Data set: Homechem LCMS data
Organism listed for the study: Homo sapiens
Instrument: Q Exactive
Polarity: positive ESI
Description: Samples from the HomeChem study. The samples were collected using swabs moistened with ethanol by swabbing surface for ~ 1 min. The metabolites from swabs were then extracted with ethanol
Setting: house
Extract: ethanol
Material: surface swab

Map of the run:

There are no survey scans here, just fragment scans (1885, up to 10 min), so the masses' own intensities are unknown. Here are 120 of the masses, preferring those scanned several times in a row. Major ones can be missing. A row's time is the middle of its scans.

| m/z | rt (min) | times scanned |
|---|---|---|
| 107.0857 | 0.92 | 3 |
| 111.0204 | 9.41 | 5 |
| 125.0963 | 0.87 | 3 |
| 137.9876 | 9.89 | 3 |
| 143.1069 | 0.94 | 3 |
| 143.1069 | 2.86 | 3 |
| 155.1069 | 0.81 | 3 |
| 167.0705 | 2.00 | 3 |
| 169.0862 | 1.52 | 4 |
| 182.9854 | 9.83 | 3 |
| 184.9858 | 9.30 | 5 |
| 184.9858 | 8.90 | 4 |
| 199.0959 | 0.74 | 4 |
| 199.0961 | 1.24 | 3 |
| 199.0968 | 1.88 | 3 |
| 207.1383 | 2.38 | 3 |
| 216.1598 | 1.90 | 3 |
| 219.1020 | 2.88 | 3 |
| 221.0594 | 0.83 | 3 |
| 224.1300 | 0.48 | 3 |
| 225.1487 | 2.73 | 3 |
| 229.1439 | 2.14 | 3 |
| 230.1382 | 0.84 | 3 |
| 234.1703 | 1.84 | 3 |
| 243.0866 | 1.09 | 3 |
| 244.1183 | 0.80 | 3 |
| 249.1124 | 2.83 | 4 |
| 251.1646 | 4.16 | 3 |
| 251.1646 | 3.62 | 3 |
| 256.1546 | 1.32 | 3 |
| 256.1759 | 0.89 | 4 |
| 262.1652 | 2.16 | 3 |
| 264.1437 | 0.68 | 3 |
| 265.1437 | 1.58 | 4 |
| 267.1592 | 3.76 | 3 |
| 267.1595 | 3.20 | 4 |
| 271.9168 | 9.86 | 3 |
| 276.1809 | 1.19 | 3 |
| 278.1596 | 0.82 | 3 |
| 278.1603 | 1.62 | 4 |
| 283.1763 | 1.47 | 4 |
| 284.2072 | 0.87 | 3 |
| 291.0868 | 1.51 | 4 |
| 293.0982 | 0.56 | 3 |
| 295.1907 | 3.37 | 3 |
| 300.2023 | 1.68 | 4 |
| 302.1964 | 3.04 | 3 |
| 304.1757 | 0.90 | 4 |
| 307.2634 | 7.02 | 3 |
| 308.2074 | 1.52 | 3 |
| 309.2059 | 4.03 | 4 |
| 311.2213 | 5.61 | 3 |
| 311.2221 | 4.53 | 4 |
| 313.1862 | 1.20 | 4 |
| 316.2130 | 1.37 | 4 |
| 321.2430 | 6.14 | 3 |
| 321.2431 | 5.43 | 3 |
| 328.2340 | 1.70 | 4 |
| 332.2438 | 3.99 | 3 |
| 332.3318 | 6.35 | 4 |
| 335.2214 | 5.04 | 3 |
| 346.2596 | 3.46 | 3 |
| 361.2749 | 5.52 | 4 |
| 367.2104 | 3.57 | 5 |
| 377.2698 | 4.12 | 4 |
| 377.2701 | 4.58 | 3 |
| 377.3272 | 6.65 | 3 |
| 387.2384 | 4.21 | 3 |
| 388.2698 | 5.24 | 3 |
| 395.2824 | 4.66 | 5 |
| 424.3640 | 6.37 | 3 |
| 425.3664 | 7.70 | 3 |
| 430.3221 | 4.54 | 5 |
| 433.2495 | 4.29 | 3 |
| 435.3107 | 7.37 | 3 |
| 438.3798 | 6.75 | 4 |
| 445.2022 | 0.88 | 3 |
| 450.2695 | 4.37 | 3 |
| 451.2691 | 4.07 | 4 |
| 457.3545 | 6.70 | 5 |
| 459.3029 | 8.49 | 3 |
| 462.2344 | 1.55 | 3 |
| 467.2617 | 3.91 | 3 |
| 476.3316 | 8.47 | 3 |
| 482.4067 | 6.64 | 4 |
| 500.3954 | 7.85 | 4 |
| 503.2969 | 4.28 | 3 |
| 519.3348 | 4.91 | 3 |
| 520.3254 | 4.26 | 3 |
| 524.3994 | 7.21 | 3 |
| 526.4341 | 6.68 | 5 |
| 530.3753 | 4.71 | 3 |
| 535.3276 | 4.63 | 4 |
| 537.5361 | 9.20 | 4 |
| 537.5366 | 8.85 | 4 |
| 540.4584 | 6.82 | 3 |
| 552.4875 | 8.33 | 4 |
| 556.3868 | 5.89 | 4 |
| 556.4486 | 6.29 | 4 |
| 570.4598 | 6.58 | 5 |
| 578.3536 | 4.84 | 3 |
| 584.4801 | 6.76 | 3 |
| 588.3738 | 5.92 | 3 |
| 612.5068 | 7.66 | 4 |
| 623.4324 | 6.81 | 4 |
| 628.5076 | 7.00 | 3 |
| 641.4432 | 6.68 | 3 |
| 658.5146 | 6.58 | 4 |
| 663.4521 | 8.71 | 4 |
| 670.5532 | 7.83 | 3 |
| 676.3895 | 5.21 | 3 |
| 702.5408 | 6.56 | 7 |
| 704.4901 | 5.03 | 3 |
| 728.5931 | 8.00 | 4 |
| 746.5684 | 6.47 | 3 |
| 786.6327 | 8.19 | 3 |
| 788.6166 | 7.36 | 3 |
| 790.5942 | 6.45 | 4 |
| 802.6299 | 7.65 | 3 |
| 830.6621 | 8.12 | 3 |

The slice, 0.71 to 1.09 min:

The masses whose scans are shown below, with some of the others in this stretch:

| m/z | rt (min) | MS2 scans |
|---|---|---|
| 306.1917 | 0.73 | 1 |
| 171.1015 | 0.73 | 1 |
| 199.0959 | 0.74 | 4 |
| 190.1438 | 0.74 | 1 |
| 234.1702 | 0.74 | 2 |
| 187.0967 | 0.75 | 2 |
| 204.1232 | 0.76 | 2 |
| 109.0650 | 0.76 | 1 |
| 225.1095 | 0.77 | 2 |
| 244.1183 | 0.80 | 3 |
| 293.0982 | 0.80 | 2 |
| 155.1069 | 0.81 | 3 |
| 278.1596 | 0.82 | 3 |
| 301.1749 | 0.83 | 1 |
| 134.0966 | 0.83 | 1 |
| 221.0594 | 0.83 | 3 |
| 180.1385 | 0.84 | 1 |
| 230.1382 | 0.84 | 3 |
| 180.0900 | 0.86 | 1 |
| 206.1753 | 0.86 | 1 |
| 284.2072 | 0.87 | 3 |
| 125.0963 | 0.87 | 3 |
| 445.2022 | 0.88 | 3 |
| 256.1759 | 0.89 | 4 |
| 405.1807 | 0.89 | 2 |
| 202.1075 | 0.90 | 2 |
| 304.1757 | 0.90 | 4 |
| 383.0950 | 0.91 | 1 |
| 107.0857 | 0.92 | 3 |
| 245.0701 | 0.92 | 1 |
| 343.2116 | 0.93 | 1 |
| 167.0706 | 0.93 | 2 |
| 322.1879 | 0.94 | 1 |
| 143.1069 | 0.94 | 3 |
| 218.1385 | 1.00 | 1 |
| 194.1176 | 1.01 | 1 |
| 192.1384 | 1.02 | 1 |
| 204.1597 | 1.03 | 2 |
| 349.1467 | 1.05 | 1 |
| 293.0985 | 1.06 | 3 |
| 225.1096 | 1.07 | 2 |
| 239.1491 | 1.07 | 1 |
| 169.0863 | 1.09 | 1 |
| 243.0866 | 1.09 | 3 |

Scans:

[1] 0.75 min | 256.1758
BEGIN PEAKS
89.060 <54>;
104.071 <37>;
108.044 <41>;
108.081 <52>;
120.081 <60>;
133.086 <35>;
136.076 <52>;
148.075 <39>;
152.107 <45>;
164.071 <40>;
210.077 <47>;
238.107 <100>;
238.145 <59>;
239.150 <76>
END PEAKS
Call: Best ion formula, uncertain: C10H26NO6+. Another ion of the same compound would help confirm this.

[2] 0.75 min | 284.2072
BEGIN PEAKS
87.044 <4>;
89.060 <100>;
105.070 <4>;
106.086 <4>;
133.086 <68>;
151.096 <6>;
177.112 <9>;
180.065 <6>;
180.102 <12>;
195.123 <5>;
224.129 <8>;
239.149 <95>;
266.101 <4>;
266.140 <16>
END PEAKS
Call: [M+NH4]+ of C12H26O6; best candidate, uncertain: 3,6,9,12,15-Pentaoxaheptadecan-1-ol, CCOCCOCCOCCOCCOCCO. Estimated probability 0.53.
Assigned peaks: m/z 239.149 C10H23O6+ (C2H7N lost); m/z 195.123 C8H19O5+ (C4H11NO lost); m/z 151.096 C6H15O4+; m/z 133.086 C6H13O3+; m/z 89.060 C4H9O2+; m/z 87.044 C4H7O2+
Structure candidates for C12H26O6 [M+NH4]+, most likely first: 3,6,9,12,15-Pentaoxaheptadecan-1-ol, CCOCCOCCOCCOCCOCCO, p=53%; something else, p=47%

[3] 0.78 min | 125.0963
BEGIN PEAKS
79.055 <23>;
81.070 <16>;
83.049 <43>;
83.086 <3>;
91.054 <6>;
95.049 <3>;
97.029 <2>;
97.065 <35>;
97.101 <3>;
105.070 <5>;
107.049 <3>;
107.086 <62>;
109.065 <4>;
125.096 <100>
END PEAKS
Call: Ion formula C8H13O+; adduct and structure open. Estimated probability 1.00. Likely class: Organooxygen compounds.
Assigned peaks: m/z 125.096 precursor; m/z 109.065 C7H9O+ (CH4 lost); m/z 107.086 C8H11+ (H2O lost); m/z 97.101 C7H13+ (CO lost); m/z 97.065 C6H9O+ (C2H4 lost); m/z 95.049 C6H7O+ (C2H6 lost); m/z 91.054 C7H7+; m/z 83.086 C6H11+ (C2H2O lost); m/z 83.049 C5H7O+ (C3H6 lost); m/z 81.070 C6H9+ (C2H4O lost); m/z 79.055 C6H7+ (C2H6O lost)

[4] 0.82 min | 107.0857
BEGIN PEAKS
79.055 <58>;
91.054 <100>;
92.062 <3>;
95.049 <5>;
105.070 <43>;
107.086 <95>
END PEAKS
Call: Ion formula C8H11+; adduct and structure open. Estimated probability 1.00.
Assigned peaks: m/z 107.086 precursor; m/z 91.054 C7H7+ (CH4 lost); m/z 79.055 C6H7+ (C2H4 lost)
Structure candidates for C8H12O [M+H-H2O]+, most likely first: 2,5-dimethylcyclohexa-2,4-dien-1-ol, CC1=CC=C(C)C(O)C1, p=7%; 1,5-dimethylcyclohexa-2,4-dien-1-ol, CC1=CC=CC(C)(O)C1, p=6%; 1,4-dimethylcyclohexa-2,4-dien-1-ol, CC1=CCC(C)(O)C=C1, p=5%; something else, p=82%

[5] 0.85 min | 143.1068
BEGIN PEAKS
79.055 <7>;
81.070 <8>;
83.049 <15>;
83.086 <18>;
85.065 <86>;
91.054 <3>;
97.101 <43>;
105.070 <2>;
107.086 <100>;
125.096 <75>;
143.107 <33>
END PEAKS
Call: Ion formula C8H15O2+; adduct and structure open. Estimated probability 1.00.
Assigned peaks: m/z 143.107 precursor; m/z 125.096 C8H13O+ (H2O lost); m/z 107.086 C8H11+ (2 H2O lost); m/z 97.101 C7H13+ (CH2O2 lost); m/z 85.065 C5H9O+ (C3H6O lost); m/z 83.086 C6H11+ (C2H4O2 lost); m/z 83.049 C5H7O+ (C3H8O lost); m/z 81.070 C6H9+ (C2H6O2 lost); m/z 79.055 C6H7+

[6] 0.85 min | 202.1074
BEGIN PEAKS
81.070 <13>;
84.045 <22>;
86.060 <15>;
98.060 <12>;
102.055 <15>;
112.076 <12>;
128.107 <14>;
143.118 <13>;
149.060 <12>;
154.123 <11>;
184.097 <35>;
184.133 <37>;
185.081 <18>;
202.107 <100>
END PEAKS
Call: Ion formula C9H16NO4+; adduct and structure open. Estimated probability 0.99.
Assigned peaks: m/z 202.107 precursor; m/z 185.081 C9H13O4+ (NH3 lost); m/z 184.097 C9H14NO3+ (H2O lost); m/z 149.060 C9H9O2+ (2 H2O + NH3 lost); m/z 128.107 C7H14NO+ (C2H2O3 lost); m/z 112.076 C6H10NO+ (C3H6O3 lost); m/z 102.055 C4H8NO2+; m/z 98.060 C5H8NO+; m/z 86.060 C4H8NO+; m/z 84.045 C4H6NO+; m/z 81.070 C6H9+

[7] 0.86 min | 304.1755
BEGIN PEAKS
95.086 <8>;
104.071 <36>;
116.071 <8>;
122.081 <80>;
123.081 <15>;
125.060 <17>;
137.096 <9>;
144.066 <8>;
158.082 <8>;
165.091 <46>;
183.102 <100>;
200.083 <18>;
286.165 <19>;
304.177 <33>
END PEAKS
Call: Ion C14H26NO6+, likely [M+H]+ of C14H25NO6; structure open. Estimated probability 0.94.
Assigned peaks: m/z 304.177 precursor; m/z 286.165 C14H24NO5+ (H2O lost); m/z 200.083 C13H12O2+•; m/z 183.102 C10H15O3+; m/z 165.091 C10H13O2+; m/z 158.082 C7H12NO3+; m/z 144.066 C6H10NO3+; m/z 137.096 C9H13O+; m/z 125.060 C7H9O2+; m/z 123.081 C8H11O+; m/z 122.081 C4H12NO3+; m/z 116.071 C5H10NO2+; m/z 104.071 C4H10NO2+; m/z 95.086 C7H11+

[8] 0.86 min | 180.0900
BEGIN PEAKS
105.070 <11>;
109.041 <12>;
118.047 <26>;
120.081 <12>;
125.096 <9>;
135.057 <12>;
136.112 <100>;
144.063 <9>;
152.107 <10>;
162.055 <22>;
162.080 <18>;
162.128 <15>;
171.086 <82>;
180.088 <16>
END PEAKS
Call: Losses from the precursor: H2O to 162.080. Small ions: 120.081 C8H10N+, 105.070 C8H9+.

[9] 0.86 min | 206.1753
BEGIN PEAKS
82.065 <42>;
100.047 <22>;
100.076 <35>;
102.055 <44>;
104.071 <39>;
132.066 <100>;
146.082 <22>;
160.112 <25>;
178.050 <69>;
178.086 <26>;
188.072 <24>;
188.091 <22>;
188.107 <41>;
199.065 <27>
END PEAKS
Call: Ion C10H24NO3+, likely [M+H]+ of C10H23NO3; structure open.

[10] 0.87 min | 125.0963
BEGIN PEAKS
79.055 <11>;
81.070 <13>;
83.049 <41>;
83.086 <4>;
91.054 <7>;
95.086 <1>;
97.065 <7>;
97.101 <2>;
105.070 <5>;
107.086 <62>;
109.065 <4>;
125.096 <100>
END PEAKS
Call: Ion formula C8H13O+; adduct and structure open. Estimated probability 1.00.
Assigned peaks: m/z 125.096 precursor; m/z 109.065 C7H9O+ (CH4 lost); m/z 107.086 C8H11+ (H2O lost); m/z 97.065 C6H9O+ (C2H4 lost); m/z 91.054 C7H7+; m/z 83.086 C6H11+ (C2H2O lost); m/z 83.049 C5H7O+ (C3H6 lost); m/z 81.070 C6H9+ (C2H4O lost); m/z 79.055 C6H7+ (C2H6O lost)

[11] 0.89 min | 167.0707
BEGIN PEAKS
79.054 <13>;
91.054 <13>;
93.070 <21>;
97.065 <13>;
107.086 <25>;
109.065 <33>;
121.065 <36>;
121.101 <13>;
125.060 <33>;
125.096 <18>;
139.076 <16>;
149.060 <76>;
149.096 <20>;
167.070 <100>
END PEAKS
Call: Ion formula C9H11O3+; adduct and structure open. Estimated probability 1.00.
Assigned peaks: m/z 167.070 precursor; m/z 149.060 C9H9O2+ (H2O lost); m/z 139.076 C8H11O2+ (CO lost); m/z 125.060 C7H9O2+ (C2H2O lost); m/z 121.065 C8H9O+ (CH2O2 lost); m/z 109.065 C7H9O+ (C2H2O2 lost); m/z 97.065 C6H9O+ (C3H2O2 lost); m/z 93.070 C7H9+ (C2H2O3 lost); m/z 91.054 C7H7+ (C2H4O3 lost); m/z 79.054 C6H7+ (C3H4O3 lost)

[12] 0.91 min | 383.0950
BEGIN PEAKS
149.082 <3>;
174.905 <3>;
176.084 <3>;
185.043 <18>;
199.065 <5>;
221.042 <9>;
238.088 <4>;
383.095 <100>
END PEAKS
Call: Ion C15H20NaO10+, likely [M+Na]+ of C15H20O10; structure open. Estimated probability 0.92.
Assigned peaks: m/z 383.095 precursor; m/z 221.042 C9H10NaO5+; m/z 185.043 C6H10NaO5+; m/z 176.084 C11H12O2+•; m/z 149.082 C6H13O4+
Structure candidates for C15H20O10 [M+Na]+, most likely first: Benzoic acid + 1O, 2MeO, O-Hex, COc1cc(C(=O)OC2OC(CO)C(O)C(O)C2O)cc(OC)c1O, p=4%; Glucosyringic acid, COc1cc(C(=O)O)cc(OC)c1OC1OC(CO)C(O)C(O)C1O, p=4%; COc1cc(C(=O)OC2OC(CO)C(O)C(O)C2O)cc(O)c1OC, p=3%; something else, p=89%

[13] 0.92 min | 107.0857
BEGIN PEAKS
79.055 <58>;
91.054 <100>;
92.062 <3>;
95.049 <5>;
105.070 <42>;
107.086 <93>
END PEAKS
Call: Ion formula C8H11+; adduct and structure open. Estimated probability 1.00.
Assigned peaks: m/z 107.086 precursor; m/z 91.054 C7H7+ (CH4 lost); m/z 79.055 C6H7+ (C2H4 lost)
Structure candidates for C8H12O [M+H-H2O]+, most likely first: 2,5-dimethylcyclohexa-2,4-dien-1-ol, CC1=CC=C(C)C(O)C1, p=7%; 1,5-dimethylcyclohexa-2,4-dien-1-ol, CC1=CC=CC(C)(O)C1, p=6%; 1,4-dimethylcyclohexa-2,4-dien-1-ol, CC1=CCC(C)(O)C=C1, p=5%; something else, p=82%

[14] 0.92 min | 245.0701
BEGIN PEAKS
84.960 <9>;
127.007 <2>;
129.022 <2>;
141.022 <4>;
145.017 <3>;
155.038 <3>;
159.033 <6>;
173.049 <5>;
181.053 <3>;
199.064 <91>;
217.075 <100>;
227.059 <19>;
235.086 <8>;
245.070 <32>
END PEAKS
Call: Likely metal adduct ion. Estimated probability 0.85.

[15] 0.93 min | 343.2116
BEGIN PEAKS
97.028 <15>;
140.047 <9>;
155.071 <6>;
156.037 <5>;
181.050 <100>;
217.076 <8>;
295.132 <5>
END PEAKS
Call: Small ions: 155.071 C8H11O3+, 97.028 C5H5O2+.

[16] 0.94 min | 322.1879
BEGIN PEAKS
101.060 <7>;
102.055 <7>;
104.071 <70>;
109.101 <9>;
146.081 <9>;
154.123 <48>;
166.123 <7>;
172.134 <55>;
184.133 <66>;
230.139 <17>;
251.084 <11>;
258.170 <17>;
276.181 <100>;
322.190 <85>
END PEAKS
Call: Small ions: 172.134 C9H18NO2+, 166.123 C10H16NO+, 154.123 C9H16NO+, 146.081 C6H12NO3+, 109.101 C8H13+, 104.071 C4H10NO2+, 102.055 C4H8NO2+, 101.060 C5H9O2+.

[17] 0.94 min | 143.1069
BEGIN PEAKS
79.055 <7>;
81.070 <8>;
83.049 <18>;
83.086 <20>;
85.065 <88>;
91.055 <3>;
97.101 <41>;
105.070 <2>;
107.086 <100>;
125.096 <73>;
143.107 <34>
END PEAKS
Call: Ion C8H15O2+, likely [M+H]+ of C8H14O2; structure open. Estimated probability 0.80.
Assigned peaks: m/z 143.107 precursor; m/z 125.096 C8H13O+ (H2O lost); m/z 107.086 C8H11+ (2 H2O lost); m/z 97.101 C7H13+ (CH2O2 lost); m/z 85.065 C5H9O+ (C3H6O lost); m/z 83.086 C6H11+ (C2H4O2 lost); m/z 83.049 C5H7O+ (C3H8O lost); m/z 81.070 C6H9+ (C2H6O2 lost); m/z 79.055 C6H7+

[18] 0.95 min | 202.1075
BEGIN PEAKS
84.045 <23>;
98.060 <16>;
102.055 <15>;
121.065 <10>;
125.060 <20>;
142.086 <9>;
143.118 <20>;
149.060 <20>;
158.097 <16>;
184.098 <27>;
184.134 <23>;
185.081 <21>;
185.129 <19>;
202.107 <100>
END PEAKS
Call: Ion formula C9H16NO4+; adduct and structure open. Estimated probability 0.99.
Assigned peaks: m/z 202.107 precursor; m/z 185.081 C9H13O4+ (NH3 lost); m/z 184.098 C9H14NO3+ (H2O lost); m/z 149.060 C9H9O2+ (2 H2O + NH3 lost); m/z 142.086 C7H12NO2+ (C2H4O2 lost); m/z 125.060 C7H9O2+ (C2H7NO2 lost); m/z 121.065 C8H9O+; m/z 102.055 C4H8NO2+; m/z 98.060 C5H8NO+; m/z 84.045 C4H6NO+

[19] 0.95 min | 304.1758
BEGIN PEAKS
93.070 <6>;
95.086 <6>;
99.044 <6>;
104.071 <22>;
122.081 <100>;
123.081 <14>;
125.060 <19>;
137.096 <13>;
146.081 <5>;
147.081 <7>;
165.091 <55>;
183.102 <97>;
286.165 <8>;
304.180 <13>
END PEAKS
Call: Ion C14H26NO6+, likely [M+H]+ of C14H25NO6; structure open. Estimated probability 0.96.
Assigned peaks: m/z 286.165 C14H24NO5+ (H2O lost); m/z 183.102 C10H15O3+; m/z 165.091 C10H13O2+; m/z 147.081 C10H11O+; m/z 146.081 C6H12NO3+; m/z 137.096 C9H13O+; m/z 125.060 C7H9O2+; m/z 123.081 C8H11O+; m/z 122.081 C4H12NO3+; m/z 104.071 C4H10NO2+; m/z 99.044 C5H7O2+; m/z 95.086 C7H11+; m/z 93.070 C7H9+

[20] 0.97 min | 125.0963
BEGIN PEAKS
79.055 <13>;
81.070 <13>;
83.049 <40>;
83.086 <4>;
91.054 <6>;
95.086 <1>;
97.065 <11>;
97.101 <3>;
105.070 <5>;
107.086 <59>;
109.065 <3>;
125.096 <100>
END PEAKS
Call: Elutes with scan 17, and together they fit one molecule, C8H14O2, as [M+H]+ there and [M+H-H2O]+ here. That would make the ion C8H13O+.
Assigned peaks: m/z 125.096 precursor; m/z 109.065 C7H9O+ (CH4 lost); m/z 107.086 C8H11+ (H2O lost); m/z 97.101 C7H13+ (CO lost); m/z 97.065 C6H9O+ (C2H4 lost); m/z 91.054 C7H7+; m/z 83.086 C6H11+ (C2H2O lost); m/z 83.049 C5H7O+ (C3H6 lost); m/z 81.070 C6H9+ (C2H4O lost); m/z 79.055 C6H7+ (C2H6O lost)

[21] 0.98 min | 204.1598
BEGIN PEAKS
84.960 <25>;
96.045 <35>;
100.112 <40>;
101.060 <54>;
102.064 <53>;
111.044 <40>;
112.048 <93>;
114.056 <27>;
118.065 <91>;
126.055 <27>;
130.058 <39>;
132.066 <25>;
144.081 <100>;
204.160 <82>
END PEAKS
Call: Best ion formula, uncertain: C10H22NO3+.

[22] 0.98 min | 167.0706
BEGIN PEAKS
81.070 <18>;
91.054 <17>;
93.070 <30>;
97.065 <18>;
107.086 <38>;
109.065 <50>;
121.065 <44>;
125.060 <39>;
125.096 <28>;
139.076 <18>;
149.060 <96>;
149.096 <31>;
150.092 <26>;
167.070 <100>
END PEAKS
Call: Ion formula C9H11O3+; adduct and structure open. Estimated probability 1.00.
Assigned peaks: m/z 167.070 precursor; m/z 149.060 C9H9O2+ (H2O lost); m/z 139.076 C8H11O2+ (CO lost); m/z 125.060 C7H9O2+ (C2H2O lost); m/z 121.065 C8H9O+ (CH2O2 lost); m/z 109.065 C7H9O+ (C2H2O2 lost); m/z 97.065 C6H9O+ (C3H2O2 lost); m/z 93.070 C7H9+ (C2H2O3 lost); m/z 91.054 C7H7+ (C2H4O3 lost); m/z 81.070 C6H9+ (C3H2O3 lost)

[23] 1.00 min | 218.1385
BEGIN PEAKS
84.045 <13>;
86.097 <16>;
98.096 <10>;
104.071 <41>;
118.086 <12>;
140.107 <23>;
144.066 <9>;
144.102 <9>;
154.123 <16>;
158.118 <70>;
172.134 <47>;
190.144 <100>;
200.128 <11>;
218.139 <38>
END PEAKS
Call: Ion formula C10H20NO4+; adduct and structure open. Estimated probability 1.00. Likely class: Carboxylic acids and derivatives.
Assigned peaks: m/z 218.139 precursor; m/z 200.128 C10H18NO3+ (H2O lost); m/z 190.144 C9H20NO3+ (CO lost); m/z 172.134 C9H18NO2+ (CH2O2 lost); m/z 158.118 C8H16NO2+ (C2H4O2 lost); m/z 154.123 C9H16NO+ (CH2O2 + H2O lost); m/z 144.102 C7H14NO2+ (C3H6O2 lost); m/z 144.066 C6H10NO3+ (C4H10O lost); m/z 140.107 C8H14NO+ (C2H6O3 lost); m/z 118.086 C5H12NO2+; m/z 104.071 C4H10NO2+; m/z 98.096 C6H12N+; m/z 86.097 C5H12N+; m/z 84.045 C4H6NO+

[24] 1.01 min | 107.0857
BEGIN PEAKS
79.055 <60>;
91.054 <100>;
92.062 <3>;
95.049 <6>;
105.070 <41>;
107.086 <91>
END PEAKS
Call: Comes out with scan 17, and the two masses fit one molecule, C8H14O2, as [M+H]+ there and [M+H-2H2O]+ here. So this ion is probably C8H11+.
Assigned peaks: m/z 107.086 precursor; m/z 91.054 C7H7+ (CH4 lost); m/z 79.055 C6H7+ (C2H4 lost)

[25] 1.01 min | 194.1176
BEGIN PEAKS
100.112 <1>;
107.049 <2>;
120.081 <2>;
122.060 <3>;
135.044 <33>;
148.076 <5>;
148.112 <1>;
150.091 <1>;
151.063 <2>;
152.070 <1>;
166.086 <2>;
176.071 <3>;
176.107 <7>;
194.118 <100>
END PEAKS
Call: Ion formula C11H16NO2+; adduct and structure open. Estimated probability 1.00.
Assigned peaks: m/z 194.118 precursor; m/z 176.107 C11H14NO+ (H2O lost); m/z 166.086 C9H12NO2+ (C2H4 lost); m/z 148.076 C9H10NO+ (C2H6O lost); m/z 135.044 C8H7O2+ (C3H9N lost); m/z 122.060 C7H8NO+ (C4H8O lost); m/z 120.081 C8H10N+ (C3H6O2 lost); m/z 107.049 C7H7O+ (C4H9NO lost)

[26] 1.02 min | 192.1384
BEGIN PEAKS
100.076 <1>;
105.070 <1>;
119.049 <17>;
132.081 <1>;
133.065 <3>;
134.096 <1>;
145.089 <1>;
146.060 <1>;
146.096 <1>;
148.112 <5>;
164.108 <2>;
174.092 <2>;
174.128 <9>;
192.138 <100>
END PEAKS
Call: [M+H]+ of C12H17NO; best candidate, uncertain: DEET, CCN(CC)C(=O)c1cccc(C)c1. Estimated probability 0.57.
Assigned peaks: m/z 192.138 precursor; m/z 174.128 C12H16N+ (H2O lost); m/z 164.108 C10H14NO+ (C2H4 lost); m/z 148.112 C10H14N+ (C2H4O lost); m/z 146.096 C10H12N+ (C2H6O lost); m/z 134.096 C9H12N+ (C3H6O lost); m/z 133.065 C9H9O+ (C3H9N lost); m/z 132.081 C9H10N+ (C3H8O lost); m/z 119.049 C8H7O+ (C4H11N lost); m/z 105.070 C8H9+ (C4H9NO lost); m/z 100.076 C5H10NO+ (C7H8 lost)
Structure candidates for C12H17NO [M+H]+, most likely first: DEET, CCN(CC)C(=O)c1cccc(C)c1, p=57%; something else, p=43%

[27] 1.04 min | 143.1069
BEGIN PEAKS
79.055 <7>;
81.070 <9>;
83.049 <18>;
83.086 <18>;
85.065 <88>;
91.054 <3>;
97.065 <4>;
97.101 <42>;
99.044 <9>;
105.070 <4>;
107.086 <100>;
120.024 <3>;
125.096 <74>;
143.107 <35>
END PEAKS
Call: Ion C8H15O2+, likely [M+H]+ of C8H14O2; structure open. Estimated probability 0.80.
Assigned peaks: m/z 143.107 precursor; m/z 125.096 C8H13O+ (H2O lost); m/z 107.086 C8H11+ (2 H2O lost); m/z 99.044 C5H7O2+ (C3H8 lost); m/z 97.101 C7H13+ (CH2O2 lost); m/z 97.065 C6H9O+ (C2H6O lost); m/z 85.065 C5H9O+ (C3H6O lost); m/z 83.086 C6H11+ (C2H4O2 lost); m/z 83.049 C5H7O+ (C3H8O lost); m/z 81.070 C6H9+ (C2H6O2 lost); m/z 79.055 C6H7+

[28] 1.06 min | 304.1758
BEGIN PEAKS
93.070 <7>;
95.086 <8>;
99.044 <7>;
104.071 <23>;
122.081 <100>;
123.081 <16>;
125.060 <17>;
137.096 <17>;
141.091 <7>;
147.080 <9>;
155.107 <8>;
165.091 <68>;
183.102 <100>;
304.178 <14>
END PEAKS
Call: Ion C14H26NO6+, likely [M+H]+ of C14H25NO6; structure open. Estimated probability 0.97.
Assigned peaks: m/z 304.178 precursor; m/z 183.102 C10H15O3+; m/z 165.091 C10H13O2+; m/z 155.107 C9H15O2+; m/z 147.080 C10H11O+; m/z 141.091 C8H13O2+; m/z 137.096 C9H13O+; m/z 125.060 C7H9O2+; m/z 123.081 C8H11O+; m/z 122.081 C4H12NO3+; m/z 104.071 C4H10NO2+; m/z 99.044 C5H7O2+; m/z 95.086 C7H11+; m/z 93.070 C7H9+

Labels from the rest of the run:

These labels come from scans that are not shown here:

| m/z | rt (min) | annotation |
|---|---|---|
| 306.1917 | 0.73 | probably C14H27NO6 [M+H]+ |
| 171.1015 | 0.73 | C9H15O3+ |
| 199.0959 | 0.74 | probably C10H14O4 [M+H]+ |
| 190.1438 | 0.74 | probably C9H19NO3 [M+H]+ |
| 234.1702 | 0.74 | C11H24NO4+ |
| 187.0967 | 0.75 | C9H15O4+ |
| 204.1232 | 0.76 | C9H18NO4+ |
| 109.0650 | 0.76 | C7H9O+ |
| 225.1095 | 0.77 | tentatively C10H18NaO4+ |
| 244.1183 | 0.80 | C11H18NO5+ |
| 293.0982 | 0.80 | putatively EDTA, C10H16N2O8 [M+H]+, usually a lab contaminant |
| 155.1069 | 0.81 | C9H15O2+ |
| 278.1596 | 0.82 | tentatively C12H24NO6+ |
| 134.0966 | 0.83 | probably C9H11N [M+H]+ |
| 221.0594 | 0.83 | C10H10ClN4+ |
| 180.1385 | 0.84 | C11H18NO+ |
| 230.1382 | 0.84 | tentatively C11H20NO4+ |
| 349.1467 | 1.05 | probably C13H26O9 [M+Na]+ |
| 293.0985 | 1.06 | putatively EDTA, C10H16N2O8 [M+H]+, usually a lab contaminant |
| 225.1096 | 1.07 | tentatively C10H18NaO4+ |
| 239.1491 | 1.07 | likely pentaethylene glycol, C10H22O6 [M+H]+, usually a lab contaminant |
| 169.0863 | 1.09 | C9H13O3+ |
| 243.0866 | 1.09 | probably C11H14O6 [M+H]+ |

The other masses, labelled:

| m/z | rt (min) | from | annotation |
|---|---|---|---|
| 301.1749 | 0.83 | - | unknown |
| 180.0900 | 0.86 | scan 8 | unknown |
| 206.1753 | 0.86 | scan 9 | probably C10H23NO3 [M+H]+ |
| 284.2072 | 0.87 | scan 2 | tentatively 3,6,9,12,15-Pentaoxaheptadecan-1-ol, C12H26O6 [M+NH4]+, usually a lab contaminant |
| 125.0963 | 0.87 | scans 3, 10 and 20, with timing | probably [M+H-H2O]+ of the molecule that gives 143.1069 (C8H14O2) |
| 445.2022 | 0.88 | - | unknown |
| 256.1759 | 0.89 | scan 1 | tentatively C10H26NO6+ |
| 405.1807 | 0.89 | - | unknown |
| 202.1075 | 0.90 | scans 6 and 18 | C9H16NO4+ |
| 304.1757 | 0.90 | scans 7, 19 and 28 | probably C14H25NO6 [M+H]+ |
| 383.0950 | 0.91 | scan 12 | probably C15H20O10 [M+Na]+ |
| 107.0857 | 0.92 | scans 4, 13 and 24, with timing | probably [M+H-2H2O]+ of the molecule that gives 143.1069 (C8H14O2) |
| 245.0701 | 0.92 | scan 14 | probably a metal adduct ion |
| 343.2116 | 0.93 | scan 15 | unknown |
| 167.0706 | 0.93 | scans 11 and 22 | C9H11O3+ |
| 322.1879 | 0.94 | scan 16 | unknown |
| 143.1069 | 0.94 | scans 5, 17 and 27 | probably C8H14O2 [M+H]+ |
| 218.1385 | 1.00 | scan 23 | C10H20NO4+ |
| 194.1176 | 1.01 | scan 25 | C11H16NO2+ |
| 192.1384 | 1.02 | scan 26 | tentatively DEET, C12H17NO [M+H]+ |
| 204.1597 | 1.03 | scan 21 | tentatively C10H22NO3+ |

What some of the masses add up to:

- At 0.94 min, 3 masses probably come from one molecule, C8H14O2: 143.1069 [M+H]+, 125.0963 [M+H-H2O]+ and 107.0857 [M+H-2H2O]+.